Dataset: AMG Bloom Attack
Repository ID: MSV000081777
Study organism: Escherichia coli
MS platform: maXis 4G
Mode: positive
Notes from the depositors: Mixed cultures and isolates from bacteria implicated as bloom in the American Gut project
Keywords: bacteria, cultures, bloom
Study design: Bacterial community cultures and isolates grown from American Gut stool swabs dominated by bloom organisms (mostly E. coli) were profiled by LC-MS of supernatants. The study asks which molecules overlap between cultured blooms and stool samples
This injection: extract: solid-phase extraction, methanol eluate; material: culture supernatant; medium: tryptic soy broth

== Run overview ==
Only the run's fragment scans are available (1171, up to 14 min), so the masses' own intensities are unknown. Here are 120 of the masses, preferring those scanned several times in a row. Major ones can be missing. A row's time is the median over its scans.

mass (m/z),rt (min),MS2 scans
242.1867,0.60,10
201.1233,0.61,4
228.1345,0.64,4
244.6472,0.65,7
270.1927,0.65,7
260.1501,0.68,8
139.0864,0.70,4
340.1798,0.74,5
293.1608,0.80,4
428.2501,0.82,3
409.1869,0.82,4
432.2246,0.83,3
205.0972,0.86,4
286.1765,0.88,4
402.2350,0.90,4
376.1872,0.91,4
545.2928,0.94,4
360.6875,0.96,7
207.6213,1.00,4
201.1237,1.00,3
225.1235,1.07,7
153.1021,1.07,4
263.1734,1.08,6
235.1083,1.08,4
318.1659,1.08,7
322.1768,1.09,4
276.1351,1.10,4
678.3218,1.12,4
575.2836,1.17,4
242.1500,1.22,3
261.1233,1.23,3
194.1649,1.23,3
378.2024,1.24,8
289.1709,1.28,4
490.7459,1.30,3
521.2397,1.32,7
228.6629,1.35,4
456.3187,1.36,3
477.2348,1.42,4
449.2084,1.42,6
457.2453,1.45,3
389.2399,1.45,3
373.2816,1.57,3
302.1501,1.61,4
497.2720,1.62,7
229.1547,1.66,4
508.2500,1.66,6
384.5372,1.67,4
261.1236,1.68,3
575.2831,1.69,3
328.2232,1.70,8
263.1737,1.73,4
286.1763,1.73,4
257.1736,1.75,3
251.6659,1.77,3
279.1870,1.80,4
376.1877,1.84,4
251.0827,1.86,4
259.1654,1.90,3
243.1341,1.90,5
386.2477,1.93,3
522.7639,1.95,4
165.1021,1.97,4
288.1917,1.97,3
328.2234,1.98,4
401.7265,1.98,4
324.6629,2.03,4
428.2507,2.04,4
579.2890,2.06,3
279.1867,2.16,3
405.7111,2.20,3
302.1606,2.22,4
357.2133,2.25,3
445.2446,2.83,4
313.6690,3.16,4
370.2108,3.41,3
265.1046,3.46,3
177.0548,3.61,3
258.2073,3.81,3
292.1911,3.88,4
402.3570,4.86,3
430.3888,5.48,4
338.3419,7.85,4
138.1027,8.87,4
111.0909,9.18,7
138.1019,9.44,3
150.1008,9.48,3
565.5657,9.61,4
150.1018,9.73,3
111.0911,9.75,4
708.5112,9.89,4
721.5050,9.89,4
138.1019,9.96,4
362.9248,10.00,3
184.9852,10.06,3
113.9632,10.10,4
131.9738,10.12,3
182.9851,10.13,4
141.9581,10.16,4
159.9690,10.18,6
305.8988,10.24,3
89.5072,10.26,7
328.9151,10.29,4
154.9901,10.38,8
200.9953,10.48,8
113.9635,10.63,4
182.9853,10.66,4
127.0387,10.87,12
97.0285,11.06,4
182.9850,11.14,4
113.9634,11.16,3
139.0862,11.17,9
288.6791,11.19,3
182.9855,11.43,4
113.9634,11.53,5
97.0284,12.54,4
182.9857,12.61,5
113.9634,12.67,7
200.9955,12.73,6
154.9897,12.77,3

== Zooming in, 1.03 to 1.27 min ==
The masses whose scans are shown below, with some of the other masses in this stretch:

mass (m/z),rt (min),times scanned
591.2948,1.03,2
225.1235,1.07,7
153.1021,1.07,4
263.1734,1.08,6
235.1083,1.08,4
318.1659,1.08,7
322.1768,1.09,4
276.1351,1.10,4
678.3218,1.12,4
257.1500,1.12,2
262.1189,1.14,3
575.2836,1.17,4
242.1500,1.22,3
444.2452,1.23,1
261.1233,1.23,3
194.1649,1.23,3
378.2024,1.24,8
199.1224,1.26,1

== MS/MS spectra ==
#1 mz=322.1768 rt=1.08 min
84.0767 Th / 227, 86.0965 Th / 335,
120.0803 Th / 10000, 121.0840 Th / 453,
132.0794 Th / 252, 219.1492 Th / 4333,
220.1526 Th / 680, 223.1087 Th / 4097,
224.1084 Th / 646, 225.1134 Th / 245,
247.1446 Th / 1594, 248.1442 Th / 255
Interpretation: [M+H]+ of C16H23N3O4; probably Val-Phe-Gly, CC(C)C(N)C(=O)NC(Cc1ccccc1)C(=O)NCC(=O)O or a near isomer. Likely class: Polypeptides.
Assigned peaks:
- 120.0803 = C8H10N+
- 219.1492 = C13H19N2O+
- 223.1087 = C11H15N2O3+ loss of C5H9NO
- 224.1084 = C15H14NO+
- 247.1446 = C14H19N2O2+ loss of C2H5NO2

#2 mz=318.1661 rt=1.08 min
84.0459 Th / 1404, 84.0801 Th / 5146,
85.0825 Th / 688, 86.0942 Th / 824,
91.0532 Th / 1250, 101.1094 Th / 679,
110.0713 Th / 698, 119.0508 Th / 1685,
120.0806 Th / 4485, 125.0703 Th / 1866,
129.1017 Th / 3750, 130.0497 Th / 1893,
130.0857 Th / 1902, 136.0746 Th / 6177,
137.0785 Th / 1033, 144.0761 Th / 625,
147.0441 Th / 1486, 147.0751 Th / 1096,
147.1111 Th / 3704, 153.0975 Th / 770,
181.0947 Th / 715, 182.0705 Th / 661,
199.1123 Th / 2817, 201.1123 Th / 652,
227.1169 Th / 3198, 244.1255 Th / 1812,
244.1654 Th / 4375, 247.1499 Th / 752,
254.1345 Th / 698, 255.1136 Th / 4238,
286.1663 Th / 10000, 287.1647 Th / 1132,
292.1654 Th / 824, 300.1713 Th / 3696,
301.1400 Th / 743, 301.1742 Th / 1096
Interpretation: Best ion formula, uncertain: C13H24N3O6+. The call may need more than this one scan.
Possible structures for C13H23N3O6 [M+H]+ (probability):
- Leu-Asp-Ala, CC(C)CC(N)C(=O)NC(CC(=O)O)C(=O)NC(C)C(=O)O (11%)
- Ile-Asp-Ala, CCC(C)C(N)C(=O)NC(CC(=O)O)C(=O)NC(C)C(=O)O (6%)
- something else (83%)
Assigned peaks:
- 84.0801 = C5H10N+
- 91.0532 = C7H7+
- 110.0713 = C5H8N3+
- 120.0806 = C8H10N+
- 125.0703 = C6H9N2O+
- 129.1017 = C6H13N2O+
- 130.0497 = C5H8NO3+
- 130.0857 = C6H12NO2+
- 136.0746 = C8H10NO+
- 144.0761 = C5H10N3O2+
- 147.0441 = C9H7O2+
- 147.0751 = C5H11N2O3+
- 147.1111 = C6H15N2O2+
- 201.1123 = C10H17O4+
- 244.1654 = C11H22N3O3+ loss of C2H2O3
- 254.1345 = C8H20N3O6+ loss of C5H4
- 301.1400 = C13H21N2O6+ loss of NH3

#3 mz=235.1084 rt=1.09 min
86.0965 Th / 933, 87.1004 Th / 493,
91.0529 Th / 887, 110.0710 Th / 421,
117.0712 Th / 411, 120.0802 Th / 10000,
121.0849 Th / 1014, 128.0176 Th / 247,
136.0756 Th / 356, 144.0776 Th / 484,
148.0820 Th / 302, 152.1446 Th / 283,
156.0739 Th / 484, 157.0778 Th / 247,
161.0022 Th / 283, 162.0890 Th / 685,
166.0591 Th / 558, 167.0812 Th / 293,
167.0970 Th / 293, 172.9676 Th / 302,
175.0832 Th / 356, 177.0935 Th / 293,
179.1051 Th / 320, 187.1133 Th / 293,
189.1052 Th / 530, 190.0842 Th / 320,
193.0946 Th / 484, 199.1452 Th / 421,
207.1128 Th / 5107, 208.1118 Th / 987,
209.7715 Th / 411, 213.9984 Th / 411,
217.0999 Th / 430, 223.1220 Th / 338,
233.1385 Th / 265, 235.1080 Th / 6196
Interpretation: Likely formula C12H14N2O3 ([M+H]+, ion C12H15N2O3+). Likely class: Carboxylic acids and derivatives.
Assigned peaks:
- 91.0529 = C7H7+
- 117.0712 = C9H9+
- 120.0802 = C8H10N+
- 207.1128 = C11H15N2O2+ loss of CO
- 235.1080 = precursor

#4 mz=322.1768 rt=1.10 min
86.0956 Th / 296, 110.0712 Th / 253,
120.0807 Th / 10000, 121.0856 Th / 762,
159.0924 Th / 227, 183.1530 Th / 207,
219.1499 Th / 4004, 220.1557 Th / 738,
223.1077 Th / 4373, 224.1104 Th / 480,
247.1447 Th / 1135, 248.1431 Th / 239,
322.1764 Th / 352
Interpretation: [M+H]+ of C16H23N3O4; probably Val-Phe-Gly, CC(C)C(N)C(=O)NC(Cc1ccccc1)C(=O)NCC(=O)O or a near isomer. Likely class: Polypeptides.
Assigned peaks:
- 120.0807 = C8H10N+
- 219.1499 = C13H19N2O+
- 223.1077 = C11H15N2O3+ loss of C5H9NO
- 247.1447 = C14H19N2O2+ loss of C2H5NO2

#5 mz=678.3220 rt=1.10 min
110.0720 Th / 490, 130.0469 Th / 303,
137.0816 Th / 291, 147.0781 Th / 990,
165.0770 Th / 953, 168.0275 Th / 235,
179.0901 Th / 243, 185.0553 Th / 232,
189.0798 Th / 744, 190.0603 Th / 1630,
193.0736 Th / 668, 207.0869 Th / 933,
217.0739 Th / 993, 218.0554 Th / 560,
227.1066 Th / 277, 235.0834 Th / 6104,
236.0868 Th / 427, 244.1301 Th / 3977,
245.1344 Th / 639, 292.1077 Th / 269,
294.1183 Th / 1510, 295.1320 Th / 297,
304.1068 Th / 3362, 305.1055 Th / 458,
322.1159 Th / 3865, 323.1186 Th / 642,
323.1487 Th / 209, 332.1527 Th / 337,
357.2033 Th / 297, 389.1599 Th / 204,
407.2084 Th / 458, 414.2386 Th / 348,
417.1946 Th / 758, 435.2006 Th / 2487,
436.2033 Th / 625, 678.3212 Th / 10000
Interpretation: Best ion formula, uncertain: C29H44N9O10+.
Assigned peaks:
- 110.0720 = C5H8N3+
- 190.0603 = C9H8N3O2+
- 217.0739 = C15H9N2+
- 218.0554 = C10H8N3O3+
- 227.1066 = C15H15O2+
- 678.3212 = precursor

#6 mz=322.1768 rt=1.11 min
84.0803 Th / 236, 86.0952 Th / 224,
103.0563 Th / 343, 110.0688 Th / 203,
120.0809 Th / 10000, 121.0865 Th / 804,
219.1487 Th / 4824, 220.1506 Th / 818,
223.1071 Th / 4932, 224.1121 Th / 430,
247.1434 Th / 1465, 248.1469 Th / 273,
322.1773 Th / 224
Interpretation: [M+H]+ of C16H23N3O4; probably Val-Phe-Gly, CC(C)C(N)C(=O)NC(Cc1ccccc1)C(=O)NCC(=O)O or a near isomer. Likely class: Polypeptides.
Assigned peaks:
- 120.0809 = C8H10N+
- 219.1487 = C13H19N2O+
- 223.1071 = C11H15N2O3+ loss of C5H9NO
- 247.1434 = C14H19N2O2+ loss of C2H5NO2
- 322.1773 = precursor

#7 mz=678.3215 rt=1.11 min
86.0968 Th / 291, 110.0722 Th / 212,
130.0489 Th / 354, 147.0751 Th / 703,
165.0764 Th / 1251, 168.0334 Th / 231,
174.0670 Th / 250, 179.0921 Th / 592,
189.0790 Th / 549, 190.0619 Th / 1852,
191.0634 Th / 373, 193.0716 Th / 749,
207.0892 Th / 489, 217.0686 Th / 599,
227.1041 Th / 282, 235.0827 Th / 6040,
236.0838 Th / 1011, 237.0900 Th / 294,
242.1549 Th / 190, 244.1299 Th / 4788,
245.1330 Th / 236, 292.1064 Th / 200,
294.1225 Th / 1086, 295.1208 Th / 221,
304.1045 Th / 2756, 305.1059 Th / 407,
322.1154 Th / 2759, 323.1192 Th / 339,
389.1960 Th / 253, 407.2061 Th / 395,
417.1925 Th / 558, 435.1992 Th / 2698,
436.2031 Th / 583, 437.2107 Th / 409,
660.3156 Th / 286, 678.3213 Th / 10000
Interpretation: Best ion formula, uncertain: C29H44N9O10+.
Assigned peaks:
- 86.0968 = C5H12N+
- 130.0489 = C5H8NO3+
- 147.0751 = C5H11N2O3+
- 678.3213 = precursor

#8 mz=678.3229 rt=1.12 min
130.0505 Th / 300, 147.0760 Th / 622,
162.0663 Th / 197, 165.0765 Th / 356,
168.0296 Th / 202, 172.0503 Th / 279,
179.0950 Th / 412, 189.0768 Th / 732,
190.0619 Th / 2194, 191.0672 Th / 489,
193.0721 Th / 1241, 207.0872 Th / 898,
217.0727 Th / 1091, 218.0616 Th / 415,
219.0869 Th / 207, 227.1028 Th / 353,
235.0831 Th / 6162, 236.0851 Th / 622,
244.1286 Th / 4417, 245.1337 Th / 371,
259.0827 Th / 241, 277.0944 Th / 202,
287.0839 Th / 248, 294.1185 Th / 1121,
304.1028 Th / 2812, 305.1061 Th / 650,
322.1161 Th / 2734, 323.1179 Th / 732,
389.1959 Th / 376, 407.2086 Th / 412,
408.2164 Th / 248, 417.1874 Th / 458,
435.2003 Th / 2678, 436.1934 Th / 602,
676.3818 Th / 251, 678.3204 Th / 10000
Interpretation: Best ion formula, uncertain: C29H44N9O10+.
Assigned peaks:
- 130.0505 = C5H8NO3+
- 147.0760 = C5H11N2O3+
- 172.0503 = C9H6N3O+
- 217.0727 = C10H9N4O2+
- 678.3204 = precursor

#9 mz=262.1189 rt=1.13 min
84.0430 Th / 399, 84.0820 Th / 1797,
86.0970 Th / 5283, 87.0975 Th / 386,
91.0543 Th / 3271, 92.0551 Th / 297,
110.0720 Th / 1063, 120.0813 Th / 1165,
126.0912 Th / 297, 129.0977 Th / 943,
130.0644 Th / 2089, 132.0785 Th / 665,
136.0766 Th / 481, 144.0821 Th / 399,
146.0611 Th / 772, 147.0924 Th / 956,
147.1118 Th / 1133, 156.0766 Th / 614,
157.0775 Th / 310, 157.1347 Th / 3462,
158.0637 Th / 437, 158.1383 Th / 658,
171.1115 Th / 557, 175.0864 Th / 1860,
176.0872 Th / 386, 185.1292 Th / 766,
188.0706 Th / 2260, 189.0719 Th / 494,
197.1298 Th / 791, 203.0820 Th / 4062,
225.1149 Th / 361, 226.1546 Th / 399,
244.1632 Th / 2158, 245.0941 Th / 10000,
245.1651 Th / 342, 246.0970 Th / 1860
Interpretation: Best ion formula, uncertain: C13H16N3O3+.
Assigned peaks:
- 84.0820 = C5H10N+
- 86.0970 = C5H12N+
- 91.0543 = C7H7+
- 110.0720 = C5H8N3+
- 120.0813 = C8H10N+
- 130.0644 = C9H8N+
- 136.0766 = C8H10NO+
- 146.0611 = C9H8NO+
- 147.0924 = C9H11N2+
- 156.0766 = C6H10N3O2+
- 175.0864 = C10H11N2O+ loss of C3H5NO2
- 188.0706 = C11H10NO2+ loss of C2H6N2O
- 203.0820 = C11H11N2O2+ loss of C2H5NO

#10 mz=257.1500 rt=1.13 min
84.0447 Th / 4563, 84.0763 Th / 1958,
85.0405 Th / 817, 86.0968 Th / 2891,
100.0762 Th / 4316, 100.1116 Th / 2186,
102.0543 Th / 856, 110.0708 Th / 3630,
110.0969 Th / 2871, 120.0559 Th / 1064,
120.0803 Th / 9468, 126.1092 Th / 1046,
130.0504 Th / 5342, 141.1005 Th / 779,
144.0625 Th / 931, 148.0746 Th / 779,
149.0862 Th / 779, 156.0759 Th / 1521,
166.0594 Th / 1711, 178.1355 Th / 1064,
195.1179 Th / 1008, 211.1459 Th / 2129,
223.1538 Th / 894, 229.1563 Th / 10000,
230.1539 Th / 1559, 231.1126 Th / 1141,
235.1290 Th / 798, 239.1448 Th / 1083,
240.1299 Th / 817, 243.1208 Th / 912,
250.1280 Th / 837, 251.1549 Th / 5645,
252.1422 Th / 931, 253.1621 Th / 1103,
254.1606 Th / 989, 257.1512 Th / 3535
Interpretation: Best ion formula, uncertain: C12H21N2O4+.
Assigned peaks:
- 84.0447 = C4H6NO+
- 85.0405 = C3H5N2O+
- 86.0968 = C5H12N+
- 100.0762 = C5H10NO+
- 100.1116 = C6H14N+
- 102.0543 = C4H8NO2+
- 110.0969 = C7H12N+
- 120.0803 = C8H10N+
- 130.0504 = C5H8NO3+
- 141.1005 = C7H13N2O+
- 148.0746 = C9H10NO+
- 229.1563 = C11H21N2O3+ loss of CO
- 257.1512 = precursor

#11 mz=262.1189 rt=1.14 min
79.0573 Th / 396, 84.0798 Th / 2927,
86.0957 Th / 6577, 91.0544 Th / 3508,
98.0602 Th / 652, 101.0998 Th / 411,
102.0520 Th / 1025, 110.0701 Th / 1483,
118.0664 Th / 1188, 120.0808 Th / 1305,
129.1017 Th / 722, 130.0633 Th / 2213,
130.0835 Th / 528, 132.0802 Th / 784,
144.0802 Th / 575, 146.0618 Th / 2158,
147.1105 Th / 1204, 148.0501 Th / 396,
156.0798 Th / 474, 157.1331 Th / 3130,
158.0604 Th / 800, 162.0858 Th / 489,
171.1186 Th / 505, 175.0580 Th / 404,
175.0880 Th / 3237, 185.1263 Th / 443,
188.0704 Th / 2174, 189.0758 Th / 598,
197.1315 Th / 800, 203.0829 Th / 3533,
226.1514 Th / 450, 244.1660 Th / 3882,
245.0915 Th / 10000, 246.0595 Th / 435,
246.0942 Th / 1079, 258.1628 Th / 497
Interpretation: [M+H]+ of C13H15N3O3; a weak lead is Glycyl-tryptophan, NCC(=O)NC(Cc1c[nH]c2ccccc12)C(=O)O or something close to it.
Possible structures for C13H15N3O3 [M+H]+ (probability):
- Glycyl-tryptophan, NCC(=O)NC(Cc1c[nH]c2ccccc12)C(=O)O (25%)
- Trp-gly, NC(Cc1c[nH]c2ccccc12)C(=O)NCC(=O)O (6%)
- something else (69%)
Assigned peaks:
- 84.0798 = C5H10N+
- 86.0957 = C5H12N+
- 91.0544 = C7H7+
- 98.0602 = C5H8NO+
- 110.0701 = C5H8N3+
- 118.0664 = C8H8N+
- 120.0808 = C8H10N+
- 130.0633 = C9H8N+
- 132.0802 = C9H10N+
- 144.0802 = C10H10N+
- 156.0798 = C11H10N+
- 158.0604 = C10H8NO+
- 162.0858 = C5H12N3O3+
- 175.0880 = C10H11N2O+ loss of C3H5NO2
- 188.0704 = C11H10NO2+ loss of C2H6N2O
- 203.0829 = C11H11N2O2+ loss of C2H5NO
- 245.0915 = C13H13N2O3+ loss of NH3

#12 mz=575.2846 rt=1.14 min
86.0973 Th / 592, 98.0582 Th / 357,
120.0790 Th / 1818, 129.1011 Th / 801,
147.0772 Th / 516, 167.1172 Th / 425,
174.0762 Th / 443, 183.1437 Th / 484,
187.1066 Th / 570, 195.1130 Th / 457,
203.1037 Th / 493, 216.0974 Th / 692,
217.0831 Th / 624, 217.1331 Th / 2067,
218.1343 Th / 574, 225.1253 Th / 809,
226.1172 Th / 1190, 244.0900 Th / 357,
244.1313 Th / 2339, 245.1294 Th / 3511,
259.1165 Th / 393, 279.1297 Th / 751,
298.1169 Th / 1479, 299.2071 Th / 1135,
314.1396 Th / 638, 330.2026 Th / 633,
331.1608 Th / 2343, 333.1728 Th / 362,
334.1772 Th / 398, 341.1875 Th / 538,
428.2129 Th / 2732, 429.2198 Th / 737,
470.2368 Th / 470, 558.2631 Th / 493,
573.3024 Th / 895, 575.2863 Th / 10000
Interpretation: [M+H]+ of C27H38N6O8; a weak lead is NC(=O)CCC(NC(=O)C1CCCN1C(=O)C1CCCN1C(=O)C(N)Cc1ccccc1)C(=O)NC(CO)C(=O)O or something close to it. Likely class: Polypeptides. This scan alone may not settle the call.
Assigned peaks:
- 86.0973 = C5H12N+
- 120.0790 = C8H10N+
- 129.1011 = C6H13N2O+
- 147.0772 = C5H11N2O3+
- 167.1172 = C9H15N2O+
- 187.1066 = C8H15N2O3+
- 195.1130 = C10H15N2O2+
- 216.0974 = C8H14N3O4+
- 217.1331 = C13H17N2O+
- 226.1172 = C10H16N3O3+
- 244.1313 = C15H18NO2+
- 279.1297 = C9H19N4O6+
- 299.2071 = C14H27N4O3+
- 331.1608 = C13H23N4O6+
- 470.2368 = C24H32N5O5+
- 575.2863 = precursor

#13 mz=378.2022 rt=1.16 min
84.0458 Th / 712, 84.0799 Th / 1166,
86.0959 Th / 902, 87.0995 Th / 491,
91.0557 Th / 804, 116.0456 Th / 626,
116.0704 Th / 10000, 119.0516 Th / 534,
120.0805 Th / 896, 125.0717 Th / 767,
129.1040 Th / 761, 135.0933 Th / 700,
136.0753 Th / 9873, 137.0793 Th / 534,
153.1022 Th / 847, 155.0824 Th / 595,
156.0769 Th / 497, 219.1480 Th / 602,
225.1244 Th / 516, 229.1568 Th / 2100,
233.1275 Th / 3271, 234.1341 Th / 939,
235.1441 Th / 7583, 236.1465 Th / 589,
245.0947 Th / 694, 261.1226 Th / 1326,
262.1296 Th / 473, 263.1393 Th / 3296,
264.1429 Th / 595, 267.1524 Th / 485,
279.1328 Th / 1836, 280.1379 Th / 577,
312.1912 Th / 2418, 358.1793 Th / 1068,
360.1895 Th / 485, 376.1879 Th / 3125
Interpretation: [M+H]+ of C19H27N3O5; a weak lead is Tyr-Val-Pro, CC(C)C(NC(=O)C(N)Cc1ccc(O)cc1)C(=O)N1CCCC1C(=O)O or something close to it. Likely class: Carboxylic acids and derivatives.
Assigned peaks:
- 84.0458 = C4H6NO+
- 84.0799 = C5H10N+
- 86.0959 = C5H12N+
- 91.0557 = C7H7+
- 116.0456 = C3H6N3O2+
- 116.0704 = C5H10NO2+
- 120.0805 = C8H10N+
- 125.0717 = C6H9N2O+
- 136.0753 = C8H10NO+
- 153.1022 = C8H13N2O+
- 155.0824 = C7H11N2O2+
- 156.0769 = C6H10N3O2+
- 219.1480 = C13H19N2O+
- 225.1244 = C11H17N2O3+
- 233.1275 = C13H17N2O2+
- 234.1341 = C10H20NO5+
- 235.1441 = C13H19N2O2+
- 245.0947 = C18H13O+
- 261.1226 = C14H17N2O3+
- 263.1393 = C14H19N2O3+
- 279.1328 = C14H19N2O4+ loss of C5H9NO
- 312.1912 = C15H26N3O4+ loss of C4H2O
- 360.1895 = C19H26N3O4+ loss of H2O

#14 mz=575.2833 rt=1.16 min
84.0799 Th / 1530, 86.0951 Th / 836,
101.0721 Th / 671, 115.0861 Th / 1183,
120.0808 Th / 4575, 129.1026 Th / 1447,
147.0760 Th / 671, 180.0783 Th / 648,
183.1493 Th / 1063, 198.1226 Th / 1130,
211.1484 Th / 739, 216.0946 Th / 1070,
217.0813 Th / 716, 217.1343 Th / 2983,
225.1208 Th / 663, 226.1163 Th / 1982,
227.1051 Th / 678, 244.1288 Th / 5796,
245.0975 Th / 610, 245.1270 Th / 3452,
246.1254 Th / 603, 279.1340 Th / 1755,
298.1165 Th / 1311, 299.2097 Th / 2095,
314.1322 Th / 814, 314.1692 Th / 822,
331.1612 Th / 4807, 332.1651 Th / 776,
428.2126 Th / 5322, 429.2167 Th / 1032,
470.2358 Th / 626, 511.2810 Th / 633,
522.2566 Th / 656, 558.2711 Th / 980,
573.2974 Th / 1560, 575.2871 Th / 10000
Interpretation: [M+H]+ of C27H38N6O8; a weak lead is NC(=O)CCC(NC(=O)C1CCCN1C(=O)C1CCCN1C(=O)C(N)Cc1ccccc1)C(=O)NC(CO)C(=O)O or something close to it. Likely class: Polypeptides. This scan alone may not settle the call.
Assigned peaks:
- 84.0799 = C5H10N+
- 86.0951 = C5H12N+
- 101.0721 = C4H9N2O+
- 115.0861 = C5H11N2O+
- 120.0808 = C8H10N+
- 129.1026 = C6H13N2O+
- 147.0760 = C5H11N2O3+
- 183.1493 = C10H19N2O+
- 198.1226 = C9H16N3O2+
- 211.1484 = C16H19+
- 217.1343 = C13H17N2O+
- 244.1288 = C10H18N3O4+
- 245.1270 = C14H17N2O2+
- 522.2566 = C24H36N5O8+ loss of C3H3N
- 575.2871 = precursor

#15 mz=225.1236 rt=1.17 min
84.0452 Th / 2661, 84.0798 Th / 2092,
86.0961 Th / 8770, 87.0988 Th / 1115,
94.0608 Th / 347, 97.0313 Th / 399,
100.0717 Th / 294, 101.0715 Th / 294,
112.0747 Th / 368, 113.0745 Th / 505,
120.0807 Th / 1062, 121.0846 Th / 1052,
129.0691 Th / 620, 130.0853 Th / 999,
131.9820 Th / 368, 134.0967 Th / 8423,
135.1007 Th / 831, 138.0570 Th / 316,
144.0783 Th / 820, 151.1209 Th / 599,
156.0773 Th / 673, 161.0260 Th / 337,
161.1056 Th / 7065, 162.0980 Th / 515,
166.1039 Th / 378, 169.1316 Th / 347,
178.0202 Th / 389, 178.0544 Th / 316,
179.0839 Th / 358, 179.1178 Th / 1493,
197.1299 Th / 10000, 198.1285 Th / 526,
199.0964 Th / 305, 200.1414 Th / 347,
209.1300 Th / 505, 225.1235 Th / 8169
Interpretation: Likely formula C11H16N2O3 ([M+H]+, ion C11H17N2O3+). Likely class: Carboxylic acids and derivatives.
Assigned peaks:
- 84.0452 = C4H6NO+
- 84.0798 = C5H10N+
- 86.0961 = C5H12N+
- 120.0807 = C8H10N+
- 121.0846 = C5H13O3+
- 129.0691 = C10H9+
- 130.0853 = C6H12NO2+ loss of C5H5NO
- 134.0967 = C9H12N+ loss of C2H5NO3
- 151.1209 = C9H15N2+ loss of C2H2O3
- 161.1056 = C10H13N2+ loss of CH2O2 + H2O
- 179.1178 = C10H15N2O+ loss of CH2O2
- 197.1299 = C10H17N2O2+ loss of CO
- 225.1235 = precursor

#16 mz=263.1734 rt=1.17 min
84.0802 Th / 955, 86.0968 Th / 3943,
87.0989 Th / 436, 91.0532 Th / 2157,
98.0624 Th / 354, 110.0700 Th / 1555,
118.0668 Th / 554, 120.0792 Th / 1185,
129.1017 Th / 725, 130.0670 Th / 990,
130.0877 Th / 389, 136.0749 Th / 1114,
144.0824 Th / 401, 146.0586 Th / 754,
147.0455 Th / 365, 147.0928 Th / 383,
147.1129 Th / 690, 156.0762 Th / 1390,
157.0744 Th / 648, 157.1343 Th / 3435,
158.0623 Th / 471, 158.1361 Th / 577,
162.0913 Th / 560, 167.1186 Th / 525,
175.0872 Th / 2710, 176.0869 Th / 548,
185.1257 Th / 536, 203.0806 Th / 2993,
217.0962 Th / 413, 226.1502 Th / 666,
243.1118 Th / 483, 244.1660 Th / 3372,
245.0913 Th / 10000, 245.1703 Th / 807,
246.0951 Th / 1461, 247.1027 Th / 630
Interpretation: Fragments with one fitting formula: 86.0968 C5H12N+, 84.0802 C5H10N+.

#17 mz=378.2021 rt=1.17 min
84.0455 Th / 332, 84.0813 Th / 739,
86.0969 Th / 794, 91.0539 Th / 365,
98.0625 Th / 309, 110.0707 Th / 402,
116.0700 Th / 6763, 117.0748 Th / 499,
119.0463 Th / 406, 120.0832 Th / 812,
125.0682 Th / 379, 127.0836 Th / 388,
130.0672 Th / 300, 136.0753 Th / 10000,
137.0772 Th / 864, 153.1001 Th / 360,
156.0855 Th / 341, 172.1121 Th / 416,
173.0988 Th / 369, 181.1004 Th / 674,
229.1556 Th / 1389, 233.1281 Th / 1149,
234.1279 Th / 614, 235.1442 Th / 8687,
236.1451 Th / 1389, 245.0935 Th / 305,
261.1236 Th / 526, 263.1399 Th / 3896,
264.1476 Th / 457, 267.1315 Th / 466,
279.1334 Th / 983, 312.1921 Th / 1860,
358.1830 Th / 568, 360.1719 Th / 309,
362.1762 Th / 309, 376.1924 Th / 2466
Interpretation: [M+H]+ of C19H27N3O5; a weak lead is Tyr-Val-Pro, CC(C)C(NC(=O)C(N)Cc1ccc(O)cc1)C(=O)N1CCCC1C(=O)O or something close to it. Likely class: Carboxylic acids and derivatives.
Assigned peaks:
- 84.0813 = C5H10N+
- 86.0969 = C5H12N+
- 110.0707 = C5H8N3+
- 116.0700 = C5H10NO2+
- 119.0463 = C3H7N2O3+
- 136.0753 = C8H10NO+
- 172.1121 = C12H14N+
- 181.1004 = C14H13+
- 229.1556 = C11H21N2O3+
- 233.1281 = C13H17N2O2+
- 234.1279 = C17H16N+
- 235.1442 = C13H19N2O2+
- 261.1236 = C14H17N2O3+
- 263.1399 = C14H19N2O3+
- 264.1476 = C17H18N3+
- 267.1315 = C13H19N2O4+
- 279.1334 = C14H19N2O4+ loss of C5H9NO
- 312.1921 = C15H26N3O4+ loss of C4H2O

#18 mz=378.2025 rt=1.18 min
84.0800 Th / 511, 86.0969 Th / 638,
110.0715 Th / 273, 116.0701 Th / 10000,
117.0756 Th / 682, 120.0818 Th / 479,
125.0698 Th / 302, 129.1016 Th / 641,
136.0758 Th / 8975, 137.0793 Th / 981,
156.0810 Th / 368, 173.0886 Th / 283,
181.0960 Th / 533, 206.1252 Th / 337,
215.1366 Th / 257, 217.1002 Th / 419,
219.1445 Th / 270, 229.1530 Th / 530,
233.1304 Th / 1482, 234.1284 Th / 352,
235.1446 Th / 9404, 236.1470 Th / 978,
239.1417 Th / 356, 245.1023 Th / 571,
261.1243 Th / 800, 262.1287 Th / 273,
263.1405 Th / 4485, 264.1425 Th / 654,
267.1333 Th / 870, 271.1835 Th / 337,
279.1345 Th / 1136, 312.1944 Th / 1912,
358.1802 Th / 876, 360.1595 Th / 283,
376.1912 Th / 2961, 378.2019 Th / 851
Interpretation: [M+H]+ of C19H27N3O5; a weak lead is Tyr-Val-Pro, CC(C)C(NC(=O)C(N)Cc1ccc(O)cc1)C(=O)N1CCCC1C(=O)O or something close to it. Likely class: Carboxylic acids and derivatives.
Assigned peaks:
- 84.0800 = C5H10N+
- 86.0969 = C5H12N+
- 116.0701 = C5H10NO2+
- 120.0818 = C8H10N+
- 129.1016 = C6H13N2O+
- 136.0758 = C8H10NO+
- 181.0960 = C9H13N2O2+
- 217.1002 = C17H13+
- 229.1530 = C11H21N2O3+
- 233.1304 = C18H17+
- 235.1446 = C13H19N2O2+
- 261.1243 = C14H17N2O3+
- 267.1333 = C13H19N2O4+
- 279.1345 = C14H19N2O4+ loss of C5H9NO
- 378.2019 = precursor

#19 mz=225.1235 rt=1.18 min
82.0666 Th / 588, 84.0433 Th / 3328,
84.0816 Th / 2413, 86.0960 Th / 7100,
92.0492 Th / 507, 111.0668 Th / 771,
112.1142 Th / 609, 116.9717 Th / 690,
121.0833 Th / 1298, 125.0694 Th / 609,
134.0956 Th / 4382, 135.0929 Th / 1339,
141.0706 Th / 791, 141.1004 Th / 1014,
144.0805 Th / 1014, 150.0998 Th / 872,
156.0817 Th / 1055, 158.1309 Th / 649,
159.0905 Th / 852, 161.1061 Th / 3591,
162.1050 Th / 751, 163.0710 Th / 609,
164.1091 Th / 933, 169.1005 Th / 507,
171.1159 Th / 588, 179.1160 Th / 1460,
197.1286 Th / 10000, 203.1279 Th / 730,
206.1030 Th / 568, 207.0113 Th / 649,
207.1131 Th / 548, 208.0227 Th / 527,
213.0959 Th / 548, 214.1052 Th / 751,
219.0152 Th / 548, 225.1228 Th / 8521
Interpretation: Ion formula C11H17N2O3+; adduct and structure open. Likely class: Carboxylic acids and derivatives. This scan alone may not settle the call.
Assigned peaks:
- 84.0433 = C4H6NO+
- 84.0816 = C5H10N+
- 86.0960 = C5H12N+
- 92.0492 = C6H6N+
- 125.0694 = C6H9N2O+
- 134.0956 = C9H12N+ loss of C2H5NO3
- 135.0929 = C8H11N2+ loss of C3H6O3
- 141.1004 = C7H13N2O+ loss of C4H4O2
- 144.0805 = C10H10N+
- 159.0905 = C10H11N2+
- 161.1061 = C10H13N2+ loss of CH2O2 + H2O
- 179.1160 = C10H15N2O+ loss of CH2O2
- 197.1286 = C10H17N2O2+ loss of CO
- 207.1131 = C11H15N2O2+ loss of H2O
- 225.1228 = precursor

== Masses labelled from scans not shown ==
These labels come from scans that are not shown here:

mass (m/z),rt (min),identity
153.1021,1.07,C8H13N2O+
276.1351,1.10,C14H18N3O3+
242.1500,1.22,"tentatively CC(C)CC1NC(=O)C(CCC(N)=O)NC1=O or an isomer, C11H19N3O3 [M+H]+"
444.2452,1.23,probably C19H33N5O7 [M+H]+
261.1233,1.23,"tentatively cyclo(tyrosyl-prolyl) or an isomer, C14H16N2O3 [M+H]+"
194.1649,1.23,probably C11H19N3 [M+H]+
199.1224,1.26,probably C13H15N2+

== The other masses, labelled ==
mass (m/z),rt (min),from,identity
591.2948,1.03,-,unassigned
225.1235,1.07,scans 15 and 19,probably C11H16N2O3 [M+H]+
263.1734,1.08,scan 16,unassigned
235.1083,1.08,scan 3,probably C12H14N2O3 [M+H]+
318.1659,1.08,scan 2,tentatively C13H24N3O6+
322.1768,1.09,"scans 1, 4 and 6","likely Val-Phe-Gly or an isomer, C16H23N3O4 [M+H]+"
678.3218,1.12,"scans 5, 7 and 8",tentatively C29H44N9O10+
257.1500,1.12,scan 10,tentatively C12H21N2O4+
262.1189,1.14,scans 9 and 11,"tentatively Glycyl-tryptophan or an isomer, C13H15N3O3 [M+H]+"
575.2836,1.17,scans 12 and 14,"tentatively NC(=O)CCC(NC(=O)C1CCCN1C(=O)C1CCCN1C(=O)C(N)Cc1ccccc1)C(=O)NC(CO)C(=O)O or an isomer, C27H38N6O8 [M+H]+"
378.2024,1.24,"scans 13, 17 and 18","tentatively Tyr-Val-Pro or an isomer, C19H27N3O5 [M+H]+"